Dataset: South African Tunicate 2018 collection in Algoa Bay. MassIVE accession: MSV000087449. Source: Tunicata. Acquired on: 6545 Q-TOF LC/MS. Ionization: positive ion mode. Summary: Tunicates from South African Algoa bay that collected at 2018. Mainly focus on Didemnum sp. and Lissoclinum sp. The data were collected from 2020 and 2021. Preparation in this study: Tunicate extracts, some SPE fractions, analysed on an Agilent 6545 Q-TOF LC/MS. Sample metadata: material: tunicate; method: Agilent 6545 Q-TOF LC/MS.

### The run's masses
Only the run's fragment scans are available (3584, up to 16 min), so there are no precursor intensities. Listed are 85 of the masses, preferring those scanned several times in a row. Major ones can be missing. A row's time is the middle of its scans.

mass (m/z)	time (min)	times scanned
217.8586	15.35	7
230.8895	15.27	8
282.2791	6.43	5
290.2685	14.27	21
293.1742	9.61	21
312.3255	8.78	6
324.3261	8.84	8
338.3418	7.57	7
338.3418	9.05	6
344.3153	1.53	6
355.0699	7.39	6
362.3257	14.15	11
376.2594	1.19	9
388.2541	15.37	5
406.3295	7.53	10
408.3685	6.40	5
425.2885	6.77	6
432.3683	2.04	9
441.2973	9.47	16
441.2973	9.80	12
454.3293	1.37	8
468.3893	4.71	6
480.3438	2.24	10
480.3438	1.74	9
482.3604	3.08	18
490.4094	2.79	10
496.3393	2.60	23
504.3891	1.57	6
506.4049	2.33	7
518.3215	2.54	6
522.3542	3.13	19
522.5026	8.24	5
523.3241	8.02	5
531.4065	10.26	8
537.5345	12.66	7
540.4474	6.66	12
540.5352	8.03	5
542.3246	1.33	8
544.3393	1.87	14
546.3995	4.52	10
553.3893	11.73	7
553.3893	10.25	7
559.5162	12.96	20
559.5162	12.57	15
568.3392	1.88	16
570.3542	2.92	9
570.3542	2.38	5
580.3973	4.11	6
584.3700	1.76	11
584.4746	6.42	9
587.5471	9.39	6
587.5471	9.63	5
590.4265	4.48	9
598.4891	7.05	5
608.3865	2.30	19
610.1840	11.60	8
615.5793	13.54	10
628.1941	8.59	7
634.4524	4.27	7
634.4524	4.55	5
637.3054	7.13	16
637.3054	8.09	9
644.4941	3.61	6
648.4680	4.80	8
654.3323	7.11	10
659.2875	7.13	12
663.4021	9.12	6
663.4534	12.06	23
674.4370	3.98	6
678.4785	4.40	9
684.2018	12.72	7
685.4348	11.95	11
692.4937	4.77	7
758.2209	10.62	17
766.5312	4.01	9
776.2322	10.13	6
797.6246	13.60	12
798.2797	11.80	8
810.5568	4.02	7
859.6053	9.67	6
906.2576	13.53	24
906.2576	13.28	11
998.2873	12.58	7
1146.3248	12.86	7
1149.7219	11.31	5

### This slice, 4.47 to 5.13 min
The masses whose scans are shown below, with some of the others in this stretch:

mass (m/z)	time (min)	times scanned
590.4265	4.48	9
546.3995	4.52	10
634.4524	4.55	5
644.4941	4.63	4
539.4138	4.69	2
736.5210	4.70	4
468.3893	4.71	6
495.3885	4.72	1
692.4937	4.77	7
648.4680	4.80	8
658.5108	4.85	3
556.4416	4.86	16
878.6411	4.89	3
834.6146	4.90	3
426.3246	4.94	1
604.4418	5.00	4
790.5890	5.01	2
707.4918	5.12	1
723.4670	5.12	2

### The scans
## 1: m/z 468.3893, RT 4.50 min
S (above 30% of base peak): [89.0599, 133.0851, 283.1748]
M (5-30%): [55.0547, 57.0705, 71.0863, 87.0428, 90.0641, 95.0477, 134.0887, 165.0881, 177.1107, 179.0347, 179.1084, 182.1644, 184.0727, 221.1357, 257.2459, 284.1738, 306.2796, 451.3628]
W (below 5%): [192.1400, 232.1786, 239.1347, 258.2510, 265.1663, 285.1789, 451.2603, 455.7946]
C24H54NO7+; most likely C24H50O7 as [M+NH4]+. No structure assigned. Confidence 0.91. Class: Organooxygen compounds.
Possible structures for C24H50O7 [M+NH4]+ (probability):
Hexaethylene glycol monododecyl ether, CCCCCCCCCCCCOCCOCCOCCOCCOCCOCCO, p=0.09
CCCCCCCCCCC(C)OCCOCCOCCOCCOCCOCCO (in silico), p=0.05
CC(C)CC(C)CC(CC(C)C)OCCOCCOCCOCCOCCOCCO, p=0.04
something else, p=0.82
Peak assignments:
451.3628 C24H51O7+ (NH3 lost)
283.1748 C12H27O7+ (C12H27N lost)
257.2459 C16H33O2+
71.0863 C5H11+
57.0705 C4H9+
55.0547 C4H7+

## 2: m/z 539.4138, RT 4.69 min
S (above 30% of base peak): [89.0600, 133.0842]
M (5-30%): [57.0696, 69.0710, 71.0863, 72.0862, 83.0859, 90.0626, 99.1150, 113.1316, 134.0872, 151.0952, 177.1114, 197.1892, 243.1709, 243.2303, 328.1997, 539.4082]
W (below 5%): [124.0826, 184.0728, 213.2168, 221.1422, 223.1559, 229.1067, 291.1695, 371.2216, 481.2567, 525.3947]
C28H59O9+; most likely C28H58O9 as [M+H]+. No structure assigned. Confidence 0.90. Class: Organooxygen compounds.
Possible structures for C28H58O9 [M+H]+ (probability):
Octaethylene glycol monododecyl ether, CCCCCCCCCCCCOCCOCCOCCOCCOCCOCCOCCOCCO, p=0.50
CCCCCCCOCCOCCOCCOCCOCCOCCOCCOCCOCCCCC, p=0.06
something else, p=0.44
Peak assignments:
197.1892 C13H25O+
177.1114 C8H17O4+
113.1316 C8H17+
89.0600 C4H9O2+
83.0859 C6H11+
71.0863 C5H11+
57.0696 C4H9+

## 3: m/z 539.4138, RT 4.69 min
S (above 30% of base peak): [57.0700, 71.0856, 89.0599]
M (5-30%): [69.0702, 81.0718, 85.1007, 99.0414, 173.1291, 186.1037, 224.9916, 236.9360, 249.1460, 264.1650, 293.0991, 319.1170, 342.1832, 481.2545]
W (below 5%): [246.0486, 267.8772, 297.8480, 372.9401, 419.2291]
C28H59O9+; most likely C28H58O9 as [M+H]+. No structure assigned. Confidence 0.95.
Possible structures for C28H58O9 [M+H]+ (probability):
Octaethylene glycol monododecyl ether, CCCCCCCCCCCCOCCOCCOCCOCCOCCOCCOCCOCCO, p=0.45
CCCCCCOCCOCCOCCOCCOCCOCCOCCOCCOCCCCCC, p=0.04
CCCCCCCCCCCCC(O)COCCOCCOCCOCCOCCOCCOCCO, p=0.03
something else, p=0.48
Peak assignments:
186.1037 C13H14O+•
89.0599 C4H9O2+
85.1007 C6H13+
71.0856 C5H11+
69.0702 C5H9+
57.0700 C4H9+

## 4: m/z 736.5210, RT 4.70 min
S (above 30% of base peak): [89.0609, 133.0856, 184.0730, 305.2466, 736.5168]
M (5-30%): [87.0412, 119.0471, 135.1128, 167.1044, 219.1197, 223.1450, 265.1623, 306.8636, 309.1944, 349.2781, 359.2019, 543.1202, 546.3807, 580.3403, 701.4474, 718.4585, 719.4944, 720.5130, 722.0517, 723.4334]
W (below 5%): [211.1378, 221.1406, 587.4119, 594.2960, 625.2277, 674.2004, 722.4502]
Mass differences fit NH3 to 719.4944. By mass alone: 135.1128 C5H15N2O2+. No confident formula. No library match.

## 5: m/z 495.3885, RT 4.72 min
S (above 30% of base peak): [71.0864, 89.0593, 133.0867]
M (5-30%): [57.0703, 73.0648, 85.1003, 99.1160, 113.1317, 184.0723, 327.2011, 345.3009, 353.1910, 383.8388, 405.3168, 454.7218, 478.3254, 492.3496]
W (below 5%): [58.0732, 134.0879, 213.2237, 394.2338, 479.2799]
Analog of Laureth-5 (CCCCCCCCCCCCOCCOCCOCCOCCOCCO); mass difference +88.0524, +C4H8O2. 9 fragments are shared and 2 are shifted. Likely C26H54O8, observed as [M+H]+. The link is tentative.
Peak assignments:
327.2011 C14H31O8+ (C12H24 lost)
133.0867 C6H13O3+
113.1317 C8H17+
99.1160 C7H15+
89.0593 C4H9O2+
85.1003 C6H13+
73.0648 C4H9O+
71.0864 C5H11+
57.0703 C4H9+

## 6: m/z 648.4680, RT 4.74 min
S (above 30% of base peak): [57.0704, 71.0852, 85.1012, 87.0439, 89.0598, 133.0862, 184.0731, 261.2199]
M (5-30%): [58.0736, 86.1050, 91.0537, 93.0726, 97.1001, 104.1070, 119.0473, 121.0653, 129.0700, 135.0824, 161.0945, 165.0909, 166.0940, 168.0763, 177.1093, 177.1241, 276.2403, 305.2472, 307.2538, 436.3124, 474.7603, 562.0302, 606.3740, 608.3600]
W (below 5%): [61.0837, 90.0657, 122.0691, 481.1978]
Level 4: C34H66NO10+.
Peak assignments:
305.2472 C20H33O2+
261.2199 C18H29O+
165.0909 C10H13O2+
129.0700 C10H9+
121.0653 C8H9O+
104.1070 C5H14NO+
91.0537 C7H7+
87.0439 C4H7O2+
85.1012 C6H13+
71.0852 C5H11+
57.0704 C4H9+

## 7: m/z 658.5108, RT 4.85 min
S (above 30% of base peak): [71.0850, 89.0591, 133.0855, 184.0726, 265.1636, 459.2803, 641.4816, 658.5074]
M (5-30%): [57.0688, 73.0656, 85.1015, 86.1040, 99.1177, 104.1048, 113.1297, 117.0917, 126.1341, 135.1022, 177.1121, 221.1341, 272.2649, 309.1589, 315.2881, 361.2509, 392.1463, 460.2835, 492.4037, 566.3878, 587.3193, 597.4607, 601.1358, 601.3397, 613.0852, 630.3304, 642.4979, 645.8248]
Mass differences fit NH3 to 641.4816. By mass alone: 135.1022 C6H15O3+, 117.0917 C6H13O2+, 89.0591 C4H9O2+, 85.1015 C6H13+, 73.0656 C4H9O+, 71.0850 C5H11+. No confident formula. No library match.

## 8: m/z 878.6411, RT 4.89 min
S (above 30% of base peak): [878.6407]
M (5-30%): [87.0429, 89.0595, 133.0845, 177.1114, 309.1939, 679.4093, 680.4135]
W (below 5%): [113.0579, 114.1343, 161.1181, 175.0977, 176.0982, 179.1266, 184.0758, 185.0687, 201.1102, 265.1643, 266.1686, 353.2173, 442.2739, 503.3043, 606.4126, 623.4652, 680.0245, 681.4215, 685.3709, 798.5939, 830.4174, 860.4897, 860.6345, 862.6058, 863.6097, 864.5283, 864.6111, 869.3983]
Ion formula probably C43H92NO16+. Confidence 0.68.
Possible structures for C43H88O16 [M+NH4]+ (probability):
CCCCCCCCCCCCCOCCOCCOCCOCCOCCOCCOCCOCCOCCOCCOCCOCCOCCOCCOCCO, p=0.24
something else, p=0.76
Peak assignments:
878.6407 C43H92NO16+ (precursor)
862.6058 C42H88NO16+ (CH4 lost)
860.6345 C43H90NO15+ (H2O lost)
798.5939 C41H84NO13+
679.4093 C30H63O16+ (C13H29N lost)
503.3043 C22H47O12+
442.2739 C30H36NO2+
353.2173 C16H33O8+
309.1939 C17H27NO4+•
265.1643 C12H25O6+
184.0758 C12H10NO+
177.1114 C8H17O4+
161.1181 C8H17O3+
89.0595 C4H9O2+

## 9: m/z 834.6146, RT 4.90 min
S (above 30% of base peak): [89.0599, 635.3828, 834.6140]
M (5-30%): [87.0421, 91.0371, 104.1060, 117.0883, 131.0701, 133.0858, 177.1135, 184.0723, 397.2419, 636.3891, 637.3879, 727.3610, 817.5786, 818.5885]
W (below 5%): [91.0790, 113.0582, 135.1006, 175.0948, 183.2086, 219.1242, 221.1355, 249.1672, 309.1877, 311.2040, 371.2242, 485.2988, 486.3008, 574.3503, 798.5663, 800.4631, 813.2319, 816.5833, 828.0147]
By mass alone: 135.1006 C6H15O3+, 89.0599 C4H9O2+. No confident formula. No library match.

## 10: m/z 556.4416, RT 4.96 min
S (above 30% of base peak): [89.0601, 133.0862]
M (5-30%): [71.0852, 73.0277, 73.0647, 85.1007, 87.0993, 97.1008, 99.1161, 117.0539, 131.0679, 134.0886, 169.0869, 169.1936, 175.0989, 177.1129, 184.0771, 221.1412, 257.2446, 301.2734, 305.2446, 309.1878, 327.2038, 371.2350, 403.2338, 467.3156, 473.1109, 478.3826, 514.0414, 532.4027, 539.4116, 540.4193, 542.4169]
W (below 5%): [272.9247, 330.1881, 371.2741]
C28H62NO9+; most likely C28H58O9 as [M+NH4]+. No structure assigned. Confidence 0.95. Class: Organooxygen compounds.
Possible structures for C28H58O9 [M+NH4]+ (probability):
Octaethylene glycol monododecyl ether, CCCCCCCCCCCCOCCOCCOCCOCCOCCOCCOCCOCCO, p=0.50
CCCCCCOCCOCCOCCOCCOCCOCCOCCOCCOCCCCCC, p=0.04
something else, p=0.46
Peak assignments:
301.2734 C18H37O3+
221.1412 C13H19NO2+•
177.1129 C8H17O4+
133.0862 C6H13O3+
117.0539 C5H9O3+
99.1161 C7H15+
97.1008 C7H13+
89.0601 C4H9O2+
85.1007 C6H13+
73.0647 C4H9O+
73.0277 C3H5O2+
71.0852 C5H11+

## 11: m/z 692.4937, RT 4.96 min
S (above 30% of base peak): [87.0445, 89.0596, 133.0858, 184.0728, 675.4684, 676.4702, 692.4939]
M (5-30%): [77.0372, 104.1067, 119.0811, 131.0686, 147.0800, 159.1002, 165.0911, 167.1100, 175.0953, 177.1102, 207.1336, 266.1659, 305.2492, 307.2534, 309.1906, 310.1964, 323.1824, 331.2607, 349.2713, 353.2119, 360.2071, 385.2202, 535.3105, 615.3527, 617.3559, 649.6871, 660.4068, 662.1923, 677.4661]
Mass differences fit NH3 to 675.4684. By mass alone: 119.0811 C4H11N2O2+, 104.1067 C5H14NO+, 89.0596 C4H9O2+, 87.0445 C4H7O2+. No confident formula. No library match.

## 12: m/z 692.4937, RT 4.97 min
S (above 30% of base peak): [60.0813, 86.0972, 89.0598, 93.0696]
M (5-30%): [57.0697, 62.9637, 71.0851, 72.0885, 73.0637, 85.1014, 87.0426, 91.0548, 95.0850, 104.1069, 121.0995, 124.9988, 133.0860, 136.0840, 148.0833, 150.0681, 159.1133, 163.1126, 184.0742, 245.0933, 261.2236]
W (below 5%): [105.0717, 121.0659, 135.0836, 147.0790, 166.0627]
Ion formula probably C36H70NO11+. Confidence 0.57.
Peak assignments:
133.0860 C6H13O3+
95.0850 C7H11+
93.0696 C7H9+
91.0548 C7H7+
89.0598 C4H9O2+
85.1014 C6H13+
71.0851 C5H11+
57.0697 C4H9+

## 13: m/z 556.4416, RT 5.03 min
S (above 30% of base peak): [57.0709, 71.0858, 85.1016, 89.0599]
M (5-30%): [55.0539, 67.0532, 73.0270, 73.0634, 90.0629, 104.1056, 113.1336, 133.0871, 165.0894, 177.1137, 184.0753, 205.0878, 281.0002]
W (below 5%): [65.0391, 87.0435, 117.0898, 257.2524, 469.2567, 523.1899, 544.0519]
C28H62NO9+; most likely C28H58O9 as [M+NH4]+. No structure assigned. This scan alone may not settle the call. Confidence 0.86.
Possible structures for C28H58O9 [M+NH4]+ (probability):
Octaethylene glycol monododecyl ether, CCCCCCCCCCCCOCCOCCOCCOCCOCCOCCOCCOCCO, p=0.45
CCCCCCOCCOCCOCCOCCOCCOCCOCCOCCOCCCCCC, p=0.13
something else, p=0.42
Peak assignments:
89.0599 C4H9O2+
85.1016 C6H13+
71.0858 C5H11+
55.0539 C4H7+

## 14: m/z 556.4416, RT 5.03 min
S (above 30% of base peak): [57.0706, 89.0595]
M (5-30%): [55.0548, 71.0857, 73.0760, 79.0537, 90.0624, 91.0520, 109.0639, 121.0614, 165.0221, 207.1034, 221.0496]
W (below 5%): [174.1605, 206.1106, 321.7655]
C28H62NO9+; most likely C28H58O9 as [M+NH4]+. No structure assigned. Confidence 0.95. Class: Organooxygen compounds.
Possible structures for C28H58O9 [M+NH4]+ (probability):
Octaethylene glycol monododecyl ether, CCCCCCCCCCCCOCCOCCOCCOCCOCCOCCOCCOCCO, p=0.45
CCCCCCCCOCCOCCOCCOCCOCCOCCOCCOCCOCCCC, p=0.06
CCCCCCOCCOCCOCCOCCOCCOCCOCCOCCOCCCCCC, p=0.05
something else, p=0.44
Peak assignments:
109.0639 C7H9O+
89.0595 C4H9O2+
79.0537 C6H7+
71.0857 C5H11+
57.0706 C4H9+
55.0548 C4H7+

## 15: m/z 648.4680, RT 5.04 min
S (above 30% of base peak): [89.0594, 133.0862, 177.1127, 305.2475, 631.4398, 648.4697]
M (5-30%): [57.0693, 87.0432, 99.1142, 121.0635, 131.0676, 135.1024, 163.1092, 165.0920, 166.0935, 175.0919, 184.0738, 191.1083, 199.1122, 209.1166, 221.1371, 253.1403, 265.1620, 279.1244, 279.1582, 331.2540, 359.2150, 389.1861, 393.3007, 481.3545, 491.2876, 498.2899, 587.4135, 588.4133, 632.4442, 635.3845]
C34H66NO10+; most likely C34H62O10 as [M+NH4]+. No structure assigned. Confidence 0.74. Class: Phenol ethers.
Possible structures for C34H62O10 [M+NH4]+ (probability):
CCCCCCCCCc1ccc(OCCOCCCOCCOCCOCCOCCOCCOCCOCCO)cc1 (in silico), p=0.11
CCCCCCCCCCOCCOCCOCCOCCOCCOCCOCCOCCOCCOc1ccccc1, p=0.06
something else, p=0.83
Peak assignments:
648.4697 C34H66NO10+ (precursor)
631.4398 C34H63O10+ (NH3 lost)
588.4133 C31H58NO9+ (C3H8O lost)
587.4135 C32H59O9+ (C2H7NO lost)
491.2876 C24H43O10+ (C10H23N lost)
305.2475 C20H33O2+
279.1582 C16H23O4+
209.1166 C12H17O3+
199.1122 C14H15O+
135.1024 C6H15O3+
87.0432 C4H7O2+
57.0693 C4H9+

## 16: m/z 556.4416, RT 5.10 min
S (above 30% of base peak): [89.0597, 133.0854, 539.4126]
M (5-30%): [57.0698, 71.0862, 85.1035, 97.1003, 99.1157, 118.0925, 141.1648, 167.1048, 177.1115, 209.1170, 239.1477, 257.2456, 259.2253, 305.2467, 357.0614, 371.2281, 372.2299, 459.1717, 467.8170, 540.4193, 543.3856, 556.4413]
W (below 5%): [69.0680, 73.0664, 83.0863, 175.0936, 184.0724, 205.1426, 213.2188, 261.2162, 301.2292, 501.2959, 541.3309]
Tentatively Octaethylene glycol monododecyl ether, CCCCCCCCCCCCOCCOCCOCCOCCOCCOCCOCCOCCO or a related isomer (C28H58O9, [M+NH4]+). Confidence 0.61. Class: Organooxygen compounds.
Peak assignments:
556.4413 C28H62NO9+ (precursor)
539.4126 C28H59O9+ (NH3 lost)
371.2281 C16H35O9+ (C12H27N lost)
305.2467 C20H33O2+
259.2253 C15H31O3+
239.1477 C10H23O6+
209.1170 C12H17O3+
177.1115 C8H17O4+
133.0854 C6H13O3+
97.1003 C7H13+
89.0597 C4H9O2+
83.0863 C6H11+
71.0862 C5H11+
57.0698 C4H9+

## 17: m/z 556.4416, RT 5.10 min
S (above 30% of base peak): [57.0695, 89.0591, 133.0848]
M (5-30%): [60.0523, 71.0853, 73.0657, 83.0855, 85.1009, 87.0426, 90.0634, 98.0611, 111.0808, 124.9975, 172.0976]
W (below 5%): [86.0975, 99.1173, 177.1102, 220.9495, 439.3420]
Likely Octaethylene glycol monododecyl ether, CCCCCCCCCCCCOCCOCCOCCOCCOCCOCCOCCOCCO or a close isomer (C28H58O9, [M+NH4]+). Confidence 0.71. Class: Organooxygen compounds.
Peak assignments:
172.0976 C8H14NO3+
111.0808 C7H11O+
89.0591 C4H9O2+
85.1009 C6H13+
83.0855 C6H11+
73.0657 C4H9O+
71.0853 C5H11+
57.0695 C4H9+

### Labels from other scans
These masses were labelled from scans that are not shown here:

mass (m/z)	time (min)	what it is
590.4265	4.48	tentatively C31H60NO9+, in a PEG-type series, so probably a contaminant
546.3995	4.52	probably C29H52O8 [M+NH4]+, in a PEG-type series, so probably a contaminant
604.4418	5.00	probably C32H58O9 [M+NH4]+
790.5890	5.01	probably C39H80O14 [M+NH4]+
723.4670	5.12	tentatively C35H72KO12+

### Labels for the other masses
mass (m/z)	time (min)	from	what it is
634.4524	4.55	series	likely an ethoxylated polymer, one of a series 44.026 Da apart in neutral mass
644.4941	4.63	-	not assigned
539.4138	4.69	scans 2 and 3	probably C28H58O9 [M+H]+
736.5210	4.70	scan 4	not assigned
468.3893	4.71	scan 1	probably C24H50O7 [M+NH4]+
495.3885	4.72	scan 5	probably C26H54O8 [M+H]+
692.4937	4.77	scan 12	tentatively C36H70NO11+
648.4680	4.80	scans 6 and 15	probably C34H62O10 [M+NH4]+
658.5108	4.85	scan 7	not assigned
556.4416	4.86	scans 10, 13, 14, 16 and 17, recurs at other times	likely Octaethylene glycol monododecyl ether or an isomer, C28H58O9 [M+NH4]+, usually a lab contaminant (perhaps background, or a peak's tail)
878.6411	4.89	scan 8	tentatively C43H92NO16+
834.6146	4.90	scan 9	not assigned
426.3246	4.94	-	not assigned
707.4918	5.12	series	likely an ethoxylated polymer, one of a series 44.026 Da apart in neutral mass